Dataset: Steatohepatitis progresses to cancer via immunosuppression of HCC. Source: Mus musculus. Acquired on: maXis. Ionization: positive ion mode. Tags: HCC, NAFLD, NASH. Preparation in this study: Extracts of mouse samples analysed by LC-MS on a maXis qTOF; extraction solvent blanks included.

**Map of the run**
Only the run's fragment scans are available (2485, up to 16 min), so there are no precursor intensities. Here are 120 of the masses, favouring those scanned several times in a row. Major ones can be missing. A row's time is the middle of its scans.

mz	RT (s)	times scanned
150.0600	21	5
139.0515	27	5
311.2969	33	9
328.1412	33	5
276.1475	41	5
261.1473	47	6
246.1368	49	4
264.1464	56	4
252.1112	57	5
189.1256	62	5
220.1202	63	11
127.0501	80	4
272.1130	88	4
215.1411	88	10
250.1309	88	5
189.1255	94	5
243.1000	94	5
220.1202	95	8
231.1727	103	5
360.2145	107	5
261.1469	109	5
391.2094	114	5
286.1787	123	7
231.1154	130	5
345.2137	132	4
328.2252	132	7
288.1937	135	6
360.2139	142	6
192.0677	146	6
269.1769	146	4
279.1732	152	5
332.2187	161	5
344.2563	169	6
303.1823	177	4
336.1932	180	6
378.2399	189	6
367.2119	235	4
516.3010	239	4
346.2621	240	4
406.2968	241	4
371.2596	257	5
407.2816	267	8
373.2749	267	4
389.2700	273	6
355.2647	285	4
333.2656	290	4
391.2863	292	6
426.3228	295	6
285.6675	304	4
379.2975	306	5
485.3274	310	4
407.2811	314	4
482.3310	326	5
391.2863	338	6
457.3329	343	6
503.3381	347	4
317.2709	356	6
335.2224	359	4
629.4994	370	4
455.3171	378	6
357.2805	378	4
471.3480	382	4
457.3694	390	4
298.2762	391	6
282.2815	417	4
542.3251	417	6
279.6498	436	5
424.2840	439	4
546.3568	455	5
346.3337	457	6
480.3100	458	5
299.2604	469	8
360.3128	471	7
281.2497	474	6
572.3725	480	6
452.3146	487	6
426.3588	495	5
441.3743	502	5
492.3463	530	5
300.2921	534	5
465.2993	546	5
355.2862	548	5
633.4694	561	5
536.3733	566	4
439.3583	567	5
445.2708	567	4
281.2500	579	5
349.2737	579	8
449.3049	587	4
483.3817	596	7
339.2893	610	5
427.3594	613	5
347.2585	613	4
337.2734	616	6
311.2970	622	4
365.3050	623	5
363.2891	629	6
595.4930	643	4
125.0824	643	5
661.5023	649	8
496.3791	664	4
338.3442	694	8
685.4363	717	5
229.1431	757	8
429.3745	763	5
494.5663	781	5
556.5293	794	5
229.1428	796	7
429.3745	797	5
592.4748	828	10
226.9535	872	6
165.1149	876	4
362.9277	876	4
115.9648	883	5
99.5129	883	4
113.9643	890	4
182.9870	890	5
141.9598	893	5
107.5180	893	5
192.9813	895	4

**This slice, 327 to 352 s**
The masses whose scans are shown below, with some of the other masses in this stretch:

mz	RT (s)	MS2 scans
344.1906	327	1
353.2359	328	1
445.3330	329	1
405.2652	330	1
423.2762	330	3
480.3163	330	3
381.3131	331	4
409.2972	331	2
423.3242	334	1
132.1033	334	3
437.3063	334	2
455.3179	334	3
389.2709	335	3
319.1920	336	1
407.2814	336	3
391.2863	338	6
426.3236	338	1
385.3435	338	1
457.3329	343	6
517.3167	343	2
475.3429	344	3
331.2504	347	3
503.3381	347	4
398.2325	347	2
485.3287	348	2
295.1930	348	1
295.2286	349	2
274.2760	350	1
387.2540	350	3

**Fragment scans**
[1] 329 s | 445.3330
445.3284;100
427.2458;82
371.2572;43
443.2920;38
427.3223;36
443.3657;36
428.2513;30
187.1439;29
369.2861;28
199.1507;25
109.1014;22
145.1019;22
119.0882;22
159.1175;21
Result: Mass differences fit H2O to 427.3223. Fragments with one fitting formula: 159.1175 C12H15+, 145.1019 C11H13+, 109.1014 C8H13+. Formula: undetermined. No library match.

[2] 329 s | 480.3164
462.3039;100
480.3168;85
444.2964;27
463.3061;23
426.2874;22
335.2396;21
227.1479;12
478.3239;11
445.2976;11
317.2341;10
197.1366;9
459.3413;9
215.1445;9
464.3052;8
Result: Best ion formula, uncertain: C27H46NO4S+. Class: Steroids and steroid derivatives.
Peak formulas, by exact mass:
- 197.1366: C12H21S+
- 215.1445: C15H19O+
- 227.1479: C13H23OS+
- 444.2964: C27H42NO2S+ loss of 2 H2O
- 462.3039: C27H44NO3S+ loss of H2O
- 480.3168: C27H46NO4S+ precursor

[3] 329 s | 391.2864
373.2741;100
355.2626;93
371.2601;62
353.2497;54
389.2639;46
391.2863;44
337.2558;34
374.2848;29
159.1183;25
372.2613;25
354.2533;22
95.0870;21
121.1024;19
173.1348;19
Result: Ion formula C24H39O4+; adduct and structure open.

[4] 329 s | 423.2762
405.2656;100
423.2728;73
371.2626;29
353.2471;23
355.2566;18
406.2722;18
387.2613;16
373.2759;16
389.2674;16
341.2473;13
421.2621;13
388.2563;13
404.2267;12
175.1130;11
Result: Best ion formula, uncertain: C24H39O6+.

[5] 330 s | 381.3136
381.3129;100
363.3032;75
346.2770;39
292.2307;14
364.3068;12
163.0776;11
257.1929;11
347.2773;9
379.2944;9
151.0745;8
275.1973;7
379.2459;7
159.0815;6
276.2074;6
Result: Best ion formula, uncertain: C22H41N2O3+. A better scan would help confirm this.
Peak formulas, by exact mass:
- 159.0815: C11H11O+
- 346.2770: C22H36NO2+ loss of H2O + NH3
- 363.3032: C22H39N2O2+ loss of H2O
- 381.3129: C22H41N2O3+ precursor

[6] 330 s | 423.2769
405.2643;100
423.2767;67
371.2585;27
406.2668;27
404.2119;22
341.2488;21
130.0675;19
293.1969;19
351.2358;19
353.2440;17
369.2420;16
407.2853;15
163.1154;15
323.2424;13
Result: Best ion formula, uncertain: C24H39O6+.
Peak formulas, by exact mass:
- 293.1969: C14H29O6+
- 323.2424: C16H35O6+
- 341.2488: C23H33O2+
- 369.2420: C24H33O3+ loss of 3 H2O
- 405.2643: C24H37O5+ loss of H2O
- 423.2767: C24H39O6+ precursor

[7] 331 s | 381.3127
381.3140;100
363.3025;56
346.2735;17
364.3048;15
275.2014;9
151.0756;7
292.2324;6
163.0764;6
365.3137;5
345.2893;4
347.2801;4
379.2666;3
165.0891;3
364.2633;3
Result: Best ion formula, uncertain: C22H41N2O3+. A better scan would help confirm this.
Peak formulas, by exact mass:
- 151.0756: C9H11O2+
- 163.0764: C10H11O2+
- 346.2735: C22H36NO2+ loss of H2O + NH3
- 363.3025: C22H39N2O2+ loss of H2O
- 381.3140: C22H41N2O3+ precursor

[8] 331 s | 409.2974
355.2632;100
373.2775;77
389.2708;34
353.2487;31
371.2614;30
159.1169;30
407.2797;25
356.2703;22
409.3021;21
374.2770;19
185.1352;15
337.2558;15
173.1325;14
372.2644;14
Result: [M+H]+ of C24H40O5; probably Muricholic acid, CC(CCC(=O)O)C1CCC2C3C(O)C(O)C4CC(O)CCC4(C)C3CCC12C or a near isomer.

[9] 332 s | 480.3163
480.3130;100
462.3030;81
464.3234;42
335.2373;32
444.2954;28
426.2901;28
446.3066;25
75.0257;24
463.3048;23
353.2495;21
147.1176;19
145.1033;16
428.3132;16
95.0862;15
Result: Ion formula C27H46NO4S+; adduct and structure open.
Peak formulas, by exact mass:
- 75.0257: C3H7S+
- 95.0862: C7H11+
- 147.1176: C11H15+
- 335.2373: C24H31O+
- 353.2495: C24H33O2+
- 444.2954: C27H42NO2S+ loss of 2 H2O
- 462.3030: C27H44NO3S+ loss of H2O
- 480.3130: C27H46NO4S+ precursor

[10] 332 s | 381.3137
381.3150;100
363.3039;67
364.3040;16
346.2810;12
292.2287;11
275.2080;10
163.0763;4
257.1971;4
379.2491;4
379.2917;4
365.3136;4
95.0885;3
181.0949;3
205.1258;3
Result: Best ion formula, uncertain: C22H41N2O3+. A better scan would help confirm this.
Peak formulas, by exact mass:
- 163.0763: C10H11O2+
- 292.2287: C18H30NO2+ loss of C4H11NO
- 363.3039: C22H39N2O2+ loss of H2O
- 381.3150: C22H41N2O3+ precursor

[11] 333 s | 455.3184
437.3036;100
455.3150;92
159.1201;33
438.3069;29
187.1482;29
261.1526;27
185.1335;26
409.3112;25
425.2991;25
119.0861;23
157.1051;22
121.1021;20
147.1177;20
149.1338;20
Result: Ion formula C29H43O4+; adduct and structure open. A better scan would help confirm this.

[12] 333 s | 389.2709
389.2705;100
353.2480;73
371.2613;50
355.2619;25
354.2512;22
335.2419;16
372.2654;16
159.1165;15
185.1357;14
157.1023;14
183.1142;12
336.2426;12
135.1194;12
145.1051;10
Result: Ion formula C24H37O4+; adduct and structure open. A better scan would help confirm this.

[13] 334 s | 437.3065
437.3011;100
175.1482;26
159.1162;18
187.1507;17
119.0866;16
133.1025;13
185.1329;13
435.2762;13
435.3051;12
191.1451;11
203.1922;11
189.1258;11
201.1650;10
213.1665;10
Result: Fragments with one fitting formula: 133.1025 C10H13+, 119.0866 C9H11+. Formula: undetermined. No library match.

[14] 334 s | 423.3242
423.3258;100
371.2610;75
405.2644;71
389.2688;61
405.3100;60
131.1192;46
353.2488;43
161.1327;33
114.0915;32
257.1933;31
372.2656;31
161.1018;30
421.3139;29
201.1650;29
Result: Best ion formula, uncertain: C29H43O2+. This spectrum alone may not be enough to confirm it. Much of the strong signal is not assigned to this ion.

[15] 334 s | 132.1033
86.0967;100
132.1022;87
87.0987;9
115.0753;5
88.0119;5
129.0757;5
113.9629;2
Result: Tentatively Leucine, CC(C)CC(N)C(=O)O or a related isomer (C6H13NO2, [M+H]+). Class: Carboxylic acids and derivatives.
Candidates for C6H13NO2 [M+H]+, with the chance of each:
- Leucine, CC(C)CC(N)C(=O)O (26%)
- Isoleucine, CCC(C)C(N)C(=O)O (9%)
- none of these (65%)
Peak formulas, by exact mass:
- 86.0967: C5H12N+ loss of CH2O2
- 115.0753: C6H11O2+ loss of NH3
- 132.1022: C6H14NO2+ precursor

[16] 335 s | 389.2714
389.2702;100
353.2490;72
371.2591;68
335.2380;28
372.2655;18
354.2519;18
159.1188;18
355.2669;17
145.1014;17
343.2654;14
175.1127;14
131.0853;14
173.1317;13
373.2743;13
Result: Ion formula C24H37O4+; adduct and structure open. Class: Steroids and steroid derivatives.
Peak formulas, by exact mass:
- 131.0853: C10H11+
- 145.1014: C11H13+
- 175.1127: C12H15O+
- 335.2380: C24H31O+ loss of 3 H2O
- 343.2654: C23H35O2+ loss of CH2O2
- 353.2490: C24H33O2+ loss of 2 H2O
- 371.2591: C24H35O3+ loss of H2O
- 372.2655: C24H36O3+•
- 389.2702: C24H37O4+ precursor

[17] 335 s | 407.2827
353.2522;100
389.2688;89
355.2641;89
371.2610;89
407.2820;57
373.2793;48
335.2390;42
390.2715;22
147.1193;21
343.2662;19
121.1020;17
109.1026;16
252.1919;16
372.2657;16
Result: Ion formula C24H39O5+; adduct and structure open. A better scan would help confirm this.

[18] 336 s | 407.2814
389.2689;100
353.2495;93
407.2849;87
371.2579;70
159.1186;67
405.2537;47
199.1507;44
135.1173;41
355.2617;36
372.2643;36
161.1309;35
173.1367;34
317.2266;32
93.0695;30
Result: Mass differences fit 3 H2O to 353.2495. Fragments with one fitting formula: 135.1173 C10H15+, 93.0695 C7H9+. Formula: undetermined. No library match.

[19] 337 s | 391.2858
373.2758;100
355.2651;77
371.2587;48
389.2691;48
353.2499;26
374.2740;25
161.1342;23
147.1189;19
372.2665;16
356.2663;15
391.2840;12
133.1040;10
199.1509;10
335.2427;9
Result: Tentatively cholic acid, CC(CCC(=O)O)C1CCC2C3C(O)CC4CC(O)CCC4(C)C3CC(O)C12C or a related isomer (C24H40O5, [M+H-H2O]+).

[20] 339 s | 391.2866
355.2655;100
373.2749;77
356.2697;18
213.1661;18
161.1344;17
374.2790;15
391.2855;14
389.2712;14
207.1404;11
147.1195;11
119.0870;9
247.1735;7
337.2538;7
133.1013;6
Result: [M+H-H2O]+ of C24H40O5; probably cholic acid, CC(CCC(=O)O)C1CCC2C3C(O)CC4CC(O)CCC4(C)C3CC(O)C12C or a near isomer. Class: Steroids and steroid derivatives. A better scan would help confirm this.
Candidates, with the chance of each:
- cholic acid, CC(CCC(=O)O)C1CCC2C3C(O)CC4CC(O)CCC4(C)C3CC(O)C12C as [M+H-H2O]+ (14%)
- 7alpha-hydroxy-3-oxo-5beta-cholan-24-oate, CC(CCC(=O)O)C1CCC2C3C(O)CC4CC(=O)CCC4(C)C3CCC12C as [M+H]+ (5%)
- 1,3,12-Trihydroxycholan-24-oic acid, CC(CCC(=O)O)C1CCC2C3CCC4CC(O)CC(O)C4(C)C3CC(O)C12C as [M+H-H2O]+ (3%)
- 6a,12a-Dihydroxylithocholic acid, CC(CCC(=O)O)C1CCC2C3CC(O)C4CC(O)CCC4(C)C3CC(O)C12C as [M+H-H2O]+ (3%)
- Cygnocholic acid, CC(CCC(=O)O)C1CC(O)C2C3C(O)CC4CC(O)CCC4(C)C3CCC12C as [M+H-H2O]+ (3%)
- none of these (72%)
Peak formulas, by exact mass:
- 119.0870: C9H11+
- 133.1013: C10H13+
- 337.2538: C24H33O+ loss of 3 H2O
- 355.2655: C24H35O2+ loss of 2 H2O
- 373.2749: C24H37O3+ loss of H2O
- 391.2855: C24H39O4+ precursor

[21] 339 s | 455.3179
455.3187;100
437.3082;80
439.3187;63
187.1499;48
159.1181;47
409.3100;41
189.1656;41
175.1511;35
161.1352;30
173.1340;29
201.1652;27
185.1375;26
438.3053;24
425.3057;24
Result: Ion formula C29H43O4+; adduct and structure open.

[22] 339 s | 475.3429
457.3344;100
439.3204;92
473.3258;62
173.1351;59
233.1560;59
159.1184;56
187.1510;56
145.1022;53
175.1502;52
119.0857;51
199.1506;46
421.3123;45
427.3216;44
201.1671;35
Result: C29H47O5+; most likely C29H46O5 as [M+H]+. No structure assigned.

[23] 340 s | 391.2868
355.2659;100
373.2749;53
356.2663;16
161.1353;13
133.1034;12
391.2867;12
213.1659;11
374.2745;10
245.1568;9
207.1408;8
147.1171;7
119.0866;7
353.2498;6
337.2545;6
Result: Ion formula C24H39O4+; adduct and structure open. Class: Steroids and steroid derivatives.
Candidates, with the chance of each:
- 3beta-Hydroxy-11-oxo-5beta-cholan-24-oic Acid, CC(CCC(=O)O)C1CCC2C3CCC4CC(O)CCC4(C)C3C(=O)CC12C as [M+H]+ (6%)
- cholic acid, CC(CCC(=O)O)C1CCC2C3C(O)CC4CC(O)CCC4(C)C3CC(O)C12C as [M+H-H2O]+ (4%)
- 3a,7k-chenodeoxy-cholic-acid, CC(CCC(=O)O)C1CCC2C3C(=O)CC4CC(O)CCC4(C)C3CCC12C as [M+H]+ (4%)
- none of these (86%)
Peak formulas, by exact mass:
- 119.0866: C9H11+
- 147.1171: C11H15+
- 337.2545: C24H33O+ loss of 3 H2O
- 355.2659: C24H35O2+ loss of 2 H2O
- 373.2749: C24H37O3+ loss of H2O
- 391.2867: C24H39O4+ precursor

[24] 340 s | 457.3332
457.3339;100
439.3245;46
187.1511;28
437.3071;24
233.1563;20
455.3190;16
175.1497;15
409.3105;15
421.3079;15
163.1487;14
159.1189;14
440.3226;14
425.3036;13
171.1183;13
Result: Comes out with scan 22, and together they fit one molecule, C29H46O5, as [M+H]+ there and [M+H-H2O]+ here. So this ion is probably C29H45O4+.

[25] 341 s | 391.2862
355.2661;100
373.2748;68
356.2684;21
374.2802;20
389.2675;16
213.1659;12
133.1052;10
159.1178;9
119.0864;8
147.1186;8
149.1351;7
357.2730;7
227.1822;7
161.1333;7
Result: Ion formula C24H39O4+; adduct and structure open. A better scan would help confirm this.
Peak formulas, by exact mass:
- 119.0864: C9H11+
- 159.1178: C12H15+
- 161.1333: C12H17+
- 355.2661: C24H35O2+ loss of 2 H2O
- 373.2748: C24H37O3+ loss of H2O

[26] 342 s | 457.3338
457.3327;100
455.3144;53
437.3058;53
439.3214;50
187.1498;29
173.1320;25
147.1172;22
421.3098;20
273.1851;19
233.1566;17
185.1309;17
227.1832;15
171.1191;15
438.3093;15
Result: Comes out with scan 22, and together they fit one molecule, C29H46O5, as [M+H]+ there and [M+H-H2O]+ here. So this ion is probably C29H45O4+.

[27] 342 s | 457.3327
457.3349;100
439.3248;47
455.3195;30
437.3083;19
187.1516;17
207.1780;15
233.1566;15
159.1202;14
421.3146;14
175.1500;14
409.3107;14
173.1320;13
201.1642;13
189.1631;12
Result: Elutes with scan 22, and together they fit one molecule, C29H46O5, as [M+H]+ there and [M+H-H2O]+ here. The ion is then C29H45O4+.

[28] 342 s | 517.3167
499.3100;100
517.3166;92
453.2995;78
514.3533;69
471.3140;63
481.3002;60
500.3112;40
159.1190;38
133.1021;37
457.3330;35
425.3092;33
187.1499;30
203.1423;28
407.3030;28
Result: Ion formula C30H45O7+; adduct and structure open.

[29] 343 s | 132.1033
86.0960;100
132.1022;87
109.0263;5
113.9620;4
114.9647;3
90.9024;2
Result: Tentatively Leucine, CC(C)CC(N)C(=O)O or a related isomer (C6H13NO2, [M+H]+). Class: Carboxylic acids and derivatives.
Peak formulas, by exact mass:
- 86.0960: C5H12N+ loss of CH2O2
- 132.1022: C6H14NO2+ precursor

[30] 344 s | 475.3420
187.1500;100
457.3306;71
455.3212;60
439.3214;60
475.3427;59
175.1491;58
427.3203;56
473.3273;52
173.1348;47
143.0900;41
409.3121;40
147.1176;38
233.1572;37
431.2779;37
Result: Ion formula C29H47O5+; adduct and structure open.

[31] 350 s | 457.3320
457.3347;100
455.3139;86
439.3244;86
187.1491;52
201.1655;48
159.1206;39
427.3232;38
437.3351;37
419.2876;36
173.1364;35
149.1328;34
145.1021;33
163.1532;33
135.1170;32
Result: Appears at about the same time as scan 22, and together they fit one molecule, C29H46O5, as [M+H]+ there and [M+H-H2O]+ here. That would make the ion C29H45O4+.

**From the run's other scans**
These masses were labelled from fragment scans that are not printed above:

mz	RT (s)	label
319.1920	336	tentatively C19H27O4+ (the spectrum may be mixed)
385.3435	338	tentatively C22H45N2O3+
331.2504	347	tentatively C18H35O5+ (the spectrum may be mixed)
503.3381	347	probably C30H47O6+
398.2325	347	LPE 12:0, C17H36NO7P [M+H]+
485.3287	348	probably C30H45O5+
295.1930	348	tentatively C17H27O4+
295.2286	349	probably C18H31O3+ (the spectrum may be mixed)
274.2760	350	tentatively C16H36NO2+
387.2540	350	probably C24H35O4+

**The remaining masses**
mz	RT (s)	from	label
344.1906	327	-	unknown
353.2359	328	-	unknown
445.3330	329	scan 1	unknown
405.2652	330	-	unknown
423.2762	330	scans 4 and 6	tentatively C24H39O6+
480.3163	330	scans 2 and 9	tentatively C27H46NO4S+
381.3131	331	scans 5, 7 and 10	tentatively C22H41N2O3+
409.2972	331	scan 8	likely Muricholic acid or an isomer, C24H40O5 [M+H]+
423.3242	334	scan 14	tentatively C29H43O2+ (the spectrum may be mixed)
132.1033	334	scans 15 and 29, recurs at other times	tentatively Leucine or an isomer, C6H13NO2 [M+H]+ (perhaps background, or a peak's tail)
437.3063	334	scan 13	unknown
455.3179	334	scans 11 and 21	probably C29H43O4+
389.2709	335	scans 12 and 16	probably C24H37O4+
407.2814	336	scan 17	probably C24H39O5+
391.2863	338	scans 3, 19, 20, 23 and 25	likely cholic acid or an isomer, C24H40O5 [M+H-H2O]+
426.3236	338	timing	probably [M+NH4]+ of the molecule that gives 391.2863 (likely cholic acid or an isomer)
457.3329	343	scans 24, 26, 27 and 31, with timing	probably [M+H-H2O]+ of the molecule that gives 475.3429 (C29H46O5)
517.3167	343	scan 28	probably C30H45O7+
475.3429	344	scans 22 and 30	probably C29H46O5 [M+H]+

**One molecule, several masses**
- At 338 s, 2 masses probably come from one molecule, likely cholic acid or an isomer (C24H40O5): 391.2863 [M+H-H2O]+ and 426.3236 [M+NH4]+.
- At 344 s, 2 masses probably come from one molecule, C29H46O5: 475.3429 [M+H]+ and 457.3329 [M+H-H2O]+.